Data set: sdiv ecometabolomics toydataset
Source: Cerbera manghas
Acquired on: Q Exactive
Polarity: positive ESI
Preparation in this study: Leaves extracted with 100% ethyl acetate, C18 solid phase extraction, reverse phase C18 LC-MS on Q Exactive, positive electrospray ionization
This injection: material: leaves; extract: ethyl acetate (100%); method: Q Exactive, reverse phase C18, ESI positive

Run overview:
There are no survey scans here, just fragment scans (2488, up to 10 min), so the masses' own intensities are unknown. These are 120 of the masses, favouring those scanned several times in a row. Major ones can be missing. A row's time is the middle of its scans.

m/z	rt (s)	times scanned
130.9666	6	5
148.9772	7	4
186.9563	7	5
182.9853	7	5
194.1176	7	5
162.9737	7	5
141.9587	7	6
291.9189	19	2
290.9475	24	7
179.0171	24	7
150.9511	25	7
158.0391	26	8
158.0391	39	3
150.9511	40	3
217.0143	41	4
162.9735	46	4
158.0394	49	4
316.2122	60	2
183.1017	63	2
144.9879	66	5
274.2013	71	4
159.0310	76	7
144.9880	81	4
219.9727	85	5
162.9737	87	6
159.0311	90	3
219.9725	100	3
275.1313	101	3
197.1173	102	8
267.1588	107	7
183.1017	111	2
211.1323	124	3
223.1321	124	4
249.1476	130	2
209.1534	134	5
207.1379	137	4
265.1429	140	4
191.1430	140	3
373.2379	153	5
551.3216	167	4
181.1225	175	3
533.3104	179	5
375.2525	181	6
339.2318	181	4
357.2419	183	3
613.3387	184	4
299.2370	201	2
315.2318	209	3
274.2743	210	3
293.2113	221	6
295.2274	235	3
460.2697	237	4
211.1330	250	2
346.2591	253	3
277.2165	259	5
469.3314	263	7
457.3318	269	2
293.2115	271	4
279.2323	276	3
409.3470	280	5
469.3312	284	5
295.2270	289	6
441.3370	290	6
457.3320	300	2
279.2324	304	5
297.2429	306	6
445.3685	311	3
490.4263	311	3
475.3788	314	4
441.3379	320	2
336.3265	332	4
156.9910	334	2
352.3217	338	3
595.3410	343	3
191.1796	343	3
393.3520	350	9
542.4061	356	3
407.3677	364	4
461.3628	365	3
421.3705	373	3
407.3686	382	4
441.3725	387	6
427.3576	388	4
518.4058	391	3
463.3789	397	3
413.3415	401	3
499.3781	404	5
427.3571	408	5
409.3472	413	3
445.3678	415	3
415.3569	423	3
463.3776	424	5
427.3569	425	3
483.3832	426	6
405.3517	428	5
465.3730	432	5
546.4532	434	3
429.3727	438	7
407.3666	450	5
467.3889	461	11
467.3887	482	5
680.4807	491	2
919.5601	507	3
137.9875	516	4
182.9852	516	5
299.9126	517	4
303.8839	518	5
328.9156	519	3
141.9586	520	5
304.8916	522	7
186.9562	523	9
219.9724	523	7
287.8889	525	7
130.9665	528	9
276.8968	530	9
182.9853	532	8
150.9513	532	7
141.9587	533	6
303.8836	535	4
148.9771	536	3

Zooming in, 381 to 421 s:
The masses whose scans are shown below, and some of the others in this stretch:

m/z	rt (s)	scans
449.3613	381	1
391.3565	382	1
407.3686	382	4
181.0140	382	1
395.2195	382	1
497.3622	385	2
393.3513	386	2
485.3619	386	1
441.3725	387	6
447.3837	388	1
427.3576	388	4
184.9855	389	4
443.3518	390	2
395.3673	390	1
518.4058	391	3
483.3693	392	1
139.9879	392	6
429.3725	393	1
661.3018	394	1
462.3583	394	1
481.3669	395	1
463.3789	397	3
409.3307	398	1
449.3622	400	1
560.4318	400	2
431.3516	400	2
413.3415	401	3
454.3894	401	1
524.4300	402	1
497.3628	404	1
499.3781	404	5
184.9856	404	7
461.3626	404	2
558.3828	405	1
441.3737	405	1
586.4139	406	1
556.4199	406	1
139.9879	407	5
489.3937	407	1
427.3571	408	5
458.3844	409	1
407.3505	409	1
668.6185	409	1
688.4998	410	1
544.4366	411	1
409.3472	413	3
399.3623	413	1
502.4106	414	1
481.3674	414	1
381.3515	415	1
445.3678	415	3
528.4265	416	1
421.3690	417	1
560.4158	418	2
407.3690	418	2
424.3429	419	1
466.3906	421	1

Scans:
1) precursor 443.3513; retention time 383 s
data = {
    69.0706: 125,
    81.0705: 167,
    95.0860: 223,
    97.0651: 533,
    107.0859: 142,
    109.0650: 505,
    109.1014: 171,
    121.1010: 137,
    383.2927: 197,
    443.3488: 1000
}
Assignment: Small ions: 109.1014 C8H13+, 107.0859 C8H11+, 95.0860 C7H11+, 81.0705 C6H9+, 69.0706 C5H9+. Ranked ion formulas (unconfirmed): C29H47O3+ 0.80.

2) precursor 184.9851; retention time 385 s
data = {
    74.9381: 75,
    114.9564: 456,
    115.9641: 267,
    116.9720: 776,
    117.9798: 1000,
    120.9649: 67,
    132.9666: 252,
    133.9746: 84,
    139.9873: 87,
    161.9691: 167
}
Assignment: Reads as inorganic or metal-containing ion.

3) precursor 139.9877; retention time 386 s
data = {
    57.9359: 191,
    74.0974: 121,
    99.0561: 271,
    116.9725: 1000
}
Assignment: Reads as inorganic or metal-containing ion. This scan alone may not settle the call.

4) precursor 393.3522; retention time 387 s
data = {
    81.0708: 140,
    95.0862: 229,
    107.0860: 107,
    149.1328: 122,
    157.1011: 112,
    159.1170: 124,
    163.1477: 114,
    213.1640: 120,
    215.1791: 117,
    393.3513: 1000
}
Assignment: Tentative composition C29H45+.

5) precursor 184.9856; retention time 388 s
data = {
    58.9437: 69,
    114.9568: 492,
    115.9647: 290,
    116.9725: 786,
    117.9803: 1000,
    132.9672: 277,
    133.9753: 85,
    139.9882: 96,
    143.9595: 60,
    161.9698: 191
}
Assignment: Reads as inorganic or metal-containing ion.

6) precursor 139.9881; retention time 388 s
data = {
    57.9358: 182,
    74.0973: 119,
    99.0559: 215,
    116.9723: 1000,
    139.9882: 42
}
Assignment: Reads as inorganic or metal-containing ion. This scan alone may not settle the call.

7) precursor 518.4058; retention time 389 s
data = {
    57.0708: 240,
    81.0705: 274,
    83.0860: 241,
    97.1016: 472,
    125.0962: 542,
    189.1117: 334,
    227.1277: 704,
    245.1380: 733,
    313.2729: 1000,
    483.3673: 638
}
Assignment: Tentative composition C28H56NO7+.

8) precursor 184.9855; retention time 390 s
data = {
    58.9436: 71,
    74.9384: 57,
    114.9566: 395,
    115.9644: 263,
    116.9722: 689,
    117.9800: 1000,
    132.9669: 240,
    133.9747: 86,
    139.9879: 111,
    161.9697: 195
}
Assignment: Reads as inorganic or metal-containing ion.

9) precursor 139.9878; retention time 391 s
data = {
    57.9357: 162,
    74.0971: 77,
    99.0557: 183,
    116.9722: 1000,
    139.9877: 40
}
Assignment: Reads as inorganic or metal-containing ion. This scan alone may not settle the call.

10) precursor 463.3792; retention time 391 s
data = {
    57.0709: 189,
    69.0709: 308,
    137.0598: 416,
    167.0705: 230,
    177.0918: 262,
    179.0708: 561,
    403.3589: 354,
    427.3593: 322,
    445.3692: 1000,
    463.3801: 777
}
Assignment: Neutral losses: H2O to 445.3692, 2 H2O to 427.3593, C2H4O2 to 403.3589. Ion C29H51O4+, likely [M+H]+ of C29H50O4; structure open.
Candidates for C29H50O4 [M+H]+, with the chance of each:
- CC1=C(C)C(=O)C2(CCC(C)(O)CCCC(C)CCCC(C)CCCC(C)C)OC2(C)C1=O 12%
- Alpha-Tocospiro A, CC(=O)C1(O)C(C)=C(C)C(=O)C12CCC(C)(CCCC(C)CCCC(C)CCCC(C)C)O2 8%
- CC1=C(CCC(C)(O)CCCC(C)CCCC(C)CCCC(C)C)C(=O)C2(C)OC2(C)C1=O 8%
- CC(=O)C12OC(C)(CCCC(C)CCCC(C)CCCC(C)C)CCC1(O)C(=O)C(C)=C2C 6%
- CC1=C(C)C(=O)C2(CCC(C)(CCCC(C)CCCC(C)CCCC(C)C)O2)C(C)(O)C1=O 4%
- none of these 62%

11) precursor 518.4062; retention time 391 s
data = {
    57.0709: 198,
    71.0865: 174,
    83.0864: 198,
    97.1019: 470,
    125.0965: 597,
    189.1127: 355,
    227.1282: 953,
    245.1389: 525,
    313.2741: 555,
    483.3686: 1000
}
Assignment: Neutral losses: H2O + NH3 to 483.3686. Tentative composition C28H56NO7+.

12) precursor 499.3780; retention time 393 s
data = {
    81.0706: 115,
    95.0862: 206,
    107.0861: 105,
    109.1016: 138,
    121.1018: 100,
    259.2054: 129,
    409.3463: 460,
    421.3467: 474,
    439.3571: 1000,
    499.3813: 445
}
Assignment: The ion is C32H51O4+. Likely class: Prenol lipids.

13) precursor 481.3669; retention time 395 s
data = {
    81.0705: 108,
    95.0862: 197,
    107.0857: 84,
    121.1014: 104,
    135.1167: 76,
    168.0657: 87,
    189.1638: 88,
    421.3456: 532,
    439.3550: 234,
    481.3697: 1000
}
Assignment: The ion is C32H49O3+. Likely class: Prenol lipids.

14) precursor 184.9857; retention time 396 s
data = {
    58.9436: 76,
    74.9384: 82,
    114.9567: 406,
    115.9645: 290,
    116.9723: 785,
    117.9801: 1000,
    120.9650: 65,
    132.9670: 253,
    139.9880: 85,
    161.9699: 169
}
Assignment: Reads as inorganic or metal-containing ion.

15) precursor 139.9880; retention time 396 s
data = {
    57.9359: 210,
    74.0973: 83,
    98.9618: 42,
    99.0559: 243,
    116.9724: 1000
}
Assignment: Unknown.

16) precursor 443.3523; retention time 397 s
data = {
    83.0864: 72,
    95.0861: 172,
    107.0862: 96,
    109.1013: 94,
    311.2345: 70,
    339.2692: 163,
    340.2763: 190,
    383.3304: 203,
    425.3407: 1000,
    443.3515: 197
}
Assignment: Neutral losses: C2H4O2 to 383.3304. Tentative composition C29H47O3+. Likely class: Steroids and steroid derivatives. This scan alone may not settle the call.

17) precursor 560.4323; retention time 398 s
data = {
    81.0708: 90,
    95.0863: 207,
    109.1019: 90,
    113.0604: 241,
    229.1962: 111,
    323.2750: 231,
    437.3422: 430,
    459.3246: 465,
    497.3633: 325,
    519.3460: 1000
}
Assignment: Ion C34H58NO5+, likely [M+NH4]+ of C34H54O5; structure open. Some main peaks are unassigned, so the spectrum may be mixed.

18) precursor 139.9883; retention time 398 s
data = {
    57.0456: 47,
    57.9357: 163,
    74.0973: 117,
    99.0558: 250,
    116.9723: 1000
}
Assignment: No confident match or formula.

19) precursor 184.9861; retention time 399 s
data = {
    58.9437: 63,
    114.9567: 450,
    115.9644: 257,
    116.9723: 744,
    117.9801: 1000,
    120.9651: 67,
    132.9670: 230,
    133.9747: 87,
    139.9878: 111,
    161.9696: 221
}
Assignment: Reads as inorganic or metal-containing ion.

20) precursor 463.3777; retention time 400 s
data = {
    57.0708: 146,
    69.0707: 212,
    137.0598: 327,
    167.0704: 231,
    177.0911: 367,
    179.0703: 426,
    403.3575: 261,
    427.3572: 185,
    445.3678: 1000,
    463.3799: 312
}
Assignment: Neutral losses: H2O to 445.3678, 2 H2O to 427.3572, C2H4O2 to 403.3575. Ion C29H51O4+, likely [M+H]+ of C29H50O4; structure open.
Candidates for C29H50O4 [M+H]+, with the chance of each:
- CC1=C(C)C(=O)C2(CCC(C)(O)CCCC(C)CCCC(C)CCCC(C)C)OC2(C)C1=O 12%
- Alpha-Tocospiro A, CC(=O)C1(O)C(C)=C(C)C(=O)C12CCC(C)(CCCC(C)CCCC(C)CCCC(C)C)O2 8%
- CC1=C(CCC(C)(O)CCCC(C)CCCC(C)CCCC(C)C)C(=O)C2(C)OC2(C)C1=O 8%
- CC(=O)C12OC(C)(CCCC(C)CCCC(C)CCCC(C)C)CCC1(O)C(=O)C(C)=C2C 6%
- CC1=C(C)C(=O)C2(CCC(C)(CCCC(C)CCCC(C)CCCC(C)C)O2)C(C)(O)C1=O 4%
- none of these 62%

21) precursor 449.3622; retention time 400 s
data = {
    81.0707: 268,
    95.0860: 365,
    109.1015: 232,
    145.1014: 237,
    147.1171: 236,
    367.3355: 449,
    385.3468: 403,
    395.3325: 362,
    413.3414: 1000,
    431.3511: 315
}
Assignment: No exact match. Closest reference: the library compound, CC(C)CCCC(C)C1CCC2C3CC4OC45CC(O)CCC5(C)C3CCC12C ([M+H]+ 403.3571), shifted by +46.0055 (+CH2O2). That gives C28H48O4 ([M+H]+). The formula is firmer than the structure.

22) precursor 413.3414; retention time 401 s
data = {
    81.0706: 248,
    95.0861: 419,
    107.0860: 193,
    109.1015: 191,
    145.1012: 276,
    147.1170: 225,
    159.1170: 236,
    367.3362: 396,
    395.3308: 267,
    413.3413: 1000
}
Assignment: Comes out with scan 21, and the two masses fit one molecule, C28H48O4, as [M+H]+ there and [M+H-2H2O]+ here. That would make the ion C28H45O2+.

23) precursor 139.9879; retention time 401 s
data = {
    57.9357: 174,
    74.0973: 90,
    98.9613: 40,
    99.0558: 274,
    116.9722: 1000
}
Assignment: Unassigned.

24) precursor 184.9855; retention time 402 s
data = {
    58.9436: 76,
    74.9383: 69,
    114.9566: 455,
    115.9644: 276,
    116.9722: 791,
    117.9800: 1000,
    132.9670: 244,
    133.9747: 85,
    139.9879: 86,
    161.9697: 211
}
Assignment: Reads as inorganic or metal-containing ion.

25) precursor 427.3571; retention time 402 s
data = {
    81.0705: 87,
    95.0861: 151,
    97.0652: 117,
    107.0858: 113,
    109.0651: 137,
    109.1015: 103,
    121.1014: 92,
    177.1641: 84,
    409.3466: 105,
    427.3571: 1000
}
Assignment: Neutral losses: H2O to 409.3466. The ion is C29H47O2+. This scan alone may not settle the call.

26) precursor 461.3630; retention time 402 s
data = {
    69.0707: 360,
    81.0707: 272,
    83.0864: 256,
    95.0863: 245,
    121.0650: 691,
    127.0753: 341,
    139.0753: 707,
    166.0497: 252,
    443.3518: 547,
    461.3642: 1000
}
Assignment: The ion is C29H49O4+.

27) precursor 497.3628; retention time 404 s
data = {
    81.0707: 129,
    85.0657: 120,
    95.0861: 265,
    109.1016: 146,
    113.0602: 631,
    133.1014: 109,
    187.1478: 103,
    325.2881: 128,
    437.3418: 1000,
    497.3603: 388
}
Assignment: The ion is C32H49O4+.

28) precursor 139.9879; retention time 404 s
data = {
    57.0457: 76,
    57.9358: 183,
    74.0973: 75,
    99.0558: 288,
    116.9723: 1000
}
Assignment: Unknown.

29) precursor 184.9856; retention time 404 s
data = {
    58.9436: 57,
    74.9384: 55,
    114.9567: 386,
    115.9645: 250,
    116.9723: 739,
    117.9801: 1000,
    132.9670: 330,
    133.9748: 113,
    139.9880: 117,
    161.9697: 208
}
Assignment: Reads as inorganic or metal-containing ion.

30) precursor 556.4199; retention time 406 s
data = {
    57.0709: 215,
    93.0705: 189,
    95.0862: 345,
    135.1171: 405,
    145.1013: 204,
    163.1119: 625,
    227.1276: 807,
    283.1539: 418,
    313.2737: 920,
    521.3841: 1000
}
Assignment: Ion C31H58NO7+, likely [M+NH4]+ of C31H54O7; structure open. Likely class: Glycerolipids.

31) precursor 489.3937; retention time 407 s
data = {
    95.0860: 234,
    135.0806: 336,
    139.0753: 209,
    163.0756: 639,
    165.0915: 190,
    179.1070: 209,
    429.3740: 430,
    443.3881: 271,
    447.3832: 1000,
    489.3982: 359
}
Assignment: The ion is C31H53O4+.

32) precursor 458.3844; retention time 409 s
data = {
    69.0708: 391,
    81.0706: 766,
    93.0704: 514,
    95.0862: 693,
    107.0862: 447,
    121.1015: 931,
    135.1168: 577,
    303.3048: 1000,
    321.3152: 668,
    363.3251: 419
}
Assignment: Tentative composition C26H52NO5+.

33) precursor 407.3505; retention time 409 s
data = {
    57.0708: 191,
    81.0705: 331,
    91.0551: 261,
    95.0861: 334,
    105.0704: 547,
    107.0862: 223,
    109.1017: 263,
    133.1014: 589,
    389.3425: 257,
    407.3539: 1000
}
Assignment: The ion is C26H47O3+.

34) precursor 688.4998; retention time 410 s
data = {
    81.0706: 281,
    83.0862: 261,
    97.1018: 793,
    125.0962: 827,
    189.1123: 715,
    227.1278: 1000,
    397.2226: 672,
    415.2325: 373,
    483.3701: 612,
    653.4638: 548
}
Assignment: Neutral losses: H2O + NH3 to 653.4638. Tentative composition C37H70NO10+.

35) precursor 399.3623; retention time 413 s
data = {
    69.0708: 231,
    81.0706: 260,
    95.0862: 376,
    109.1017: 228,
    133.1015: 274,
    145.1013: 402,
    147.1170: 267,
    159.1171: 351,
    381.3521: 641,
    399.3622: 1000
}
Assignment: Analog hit: 7alpha-Hydroxycholesterol | CC(C)CCCC(C)C1CCC2C3C(O)C=C4CC(O)CCC4(C)C3CCC12C | [M+H-H2O]+ | delta +14.0157 | +CH2. Ion formula C28H47O+. Reads as one more CH2 (methylated form or homolog). Treat the relationship as a lead only.

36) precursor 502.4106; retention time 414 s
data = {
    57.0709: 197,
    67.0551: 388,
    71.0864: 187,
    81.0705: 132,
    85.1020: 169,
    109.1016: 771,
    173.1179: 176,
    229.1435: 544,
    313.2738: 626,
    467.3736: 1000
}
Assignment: Tentative composition C28H56NO6+.

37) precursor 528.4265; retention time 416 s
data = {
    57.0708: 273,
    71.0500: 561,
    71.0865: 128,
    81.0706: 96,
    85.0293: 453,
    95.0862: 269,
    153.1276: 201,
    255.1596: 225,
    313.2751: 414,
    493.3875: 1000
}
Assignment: Tentative composition C30H58NO6+.

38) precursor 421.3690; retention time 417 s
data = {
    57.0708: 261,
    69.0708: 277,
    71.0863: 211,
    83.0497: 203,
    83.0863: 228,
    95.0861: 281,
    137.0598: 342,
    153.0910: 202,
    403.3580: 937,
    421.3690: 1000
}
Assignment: The ion is C27H49O3+.

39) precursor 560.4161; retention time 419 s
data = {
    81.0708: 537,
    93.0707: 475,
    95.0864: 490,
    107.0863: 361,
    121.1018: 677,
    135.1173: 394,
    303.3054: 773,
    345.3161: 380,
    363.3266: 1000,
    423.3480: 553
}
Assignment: Ion C30H58NO8+, likely [M+NH4]+ of C30H54O8; structure open.
Candidates for C30H54O8 [M+NH4]+, with the chance of each:
- CCCCCCCCCCCCCCCCCC(CC(CC(CC(=O)O)OC(C)=O)OC(C)=O)OC(C)=O (in silico) 6%
- CCCCCCCCCCCCCCCC(CCCC(CC(CC(=O)O)OC(C)=O)OC(C)=O)OC(C)=O (in silico) 5%
- none of these 89%

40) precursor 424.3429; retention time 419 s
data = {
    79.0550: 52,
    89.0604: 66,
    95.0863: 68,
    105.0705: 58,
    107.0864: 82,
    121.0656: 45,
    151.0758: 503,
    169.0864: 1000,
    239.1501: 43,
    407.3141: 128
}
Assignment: Tentative composition C25H46NO4+.

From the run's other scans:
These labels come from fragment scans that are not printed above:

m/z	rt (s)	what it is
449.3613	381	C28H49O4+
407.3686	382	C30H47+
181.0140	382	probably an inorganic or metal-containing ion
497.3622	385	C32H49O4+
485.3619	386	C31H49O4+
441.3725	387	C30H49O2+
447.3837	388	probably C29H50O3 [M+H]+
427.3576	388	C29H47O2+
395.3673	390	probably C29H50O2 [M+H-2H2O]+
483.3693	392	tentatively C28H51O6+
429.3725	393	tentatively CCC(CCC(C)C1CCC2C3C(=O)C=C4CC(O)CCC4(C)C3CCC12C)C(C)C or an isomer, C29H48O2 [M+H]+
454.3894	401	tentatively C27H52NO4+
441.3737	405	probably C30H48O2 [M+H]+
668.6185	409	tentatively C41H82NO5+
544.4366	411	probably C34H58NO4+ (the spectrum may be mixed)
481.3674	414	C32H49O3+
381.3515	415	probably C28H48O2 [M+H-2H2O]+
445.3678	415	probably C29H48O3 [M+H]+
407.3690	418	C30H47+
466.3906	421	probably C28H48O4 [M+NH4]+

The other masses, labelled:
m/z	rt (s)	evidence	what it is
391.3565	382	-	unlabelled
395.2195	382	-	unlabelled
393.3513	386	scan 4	tentatively C29H45+
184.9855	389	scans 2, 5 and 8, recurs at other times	probably an inorganic or metal-containing ion (perhaps background, or a peak's tail)
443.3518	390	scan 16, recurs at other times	tentatively C29H47O3+ (perhaps background, or a peak's tail)
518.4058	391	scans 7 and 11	tentatively C28H56NO7+
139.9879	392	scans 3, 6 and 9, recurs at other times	probably an inorganic or metal-containing ion (perhaps background, or a peak's tail)
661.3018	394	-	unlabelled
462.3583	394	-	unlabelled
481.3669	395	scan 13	C32H49O3+
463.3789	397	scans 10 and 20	probably C29H50O4 [M+H]+
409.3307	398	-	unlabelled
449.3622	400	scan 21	probably C28H48O4 [M+H]+
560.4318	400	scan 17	probably C34H54O5 [M+NH4]+ (the spectrum may be mixed)
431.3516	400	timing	probably [M+H-H2O]+ of the molecule that gives 449.3622 (C28H48O4)
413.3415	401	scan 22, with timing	probably [M+H-2H2O]+ of the molecule that gives 449.3622 (C28H48O4)
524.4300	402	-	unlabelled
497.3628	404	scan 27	C32H49O4+
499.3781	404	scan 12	C32H51O4+
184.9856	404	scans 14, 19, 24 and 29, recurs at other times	probably an inorganic or metal-containing ion (perhaps background, or a peak's tail)
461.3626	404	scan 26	C29H49O4+
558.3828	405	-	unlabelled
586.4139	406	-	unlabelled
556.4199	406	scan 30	probably C31H54O7 [M+NH4]+
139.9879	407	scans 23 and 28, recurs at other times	unlabelled (perhaps background, or a peak's tail)
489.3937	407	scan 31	C31H53O4+
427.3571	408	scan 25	probably C29H47O2+
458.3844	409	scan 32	tentatively C26H52NO5+
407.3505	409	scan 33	C26H47O3+
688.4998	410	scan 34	tentatively C37H70NO10+
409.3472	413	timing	probably [M+H-2H2O]+ of the molecule that gives 445.3678 (C29H48O3)
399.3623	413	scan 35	C28H47O+
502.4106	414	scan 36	tentatively C28H56NO6+
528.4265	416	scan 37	tentatively C30H58NO6+
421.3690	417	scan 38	C27H49O3+
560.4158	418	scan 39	probably C30H54O8 [M+NH4]+
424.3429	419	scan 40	tentatively C25H46NO4+

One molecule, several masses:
- At 400 s, 3 masses probably come from one molecule, C28H48O4: 449.3622 [M+H]+, 431.3516 [M+H-H2O]+ and 413.3415 [M+H-2H2O]+.
- At 415 s, 2 masses probably come from one molecule, C29H48O3: 445.3678 [M+H]+ and 409.3472 [M+H-2H2O]+.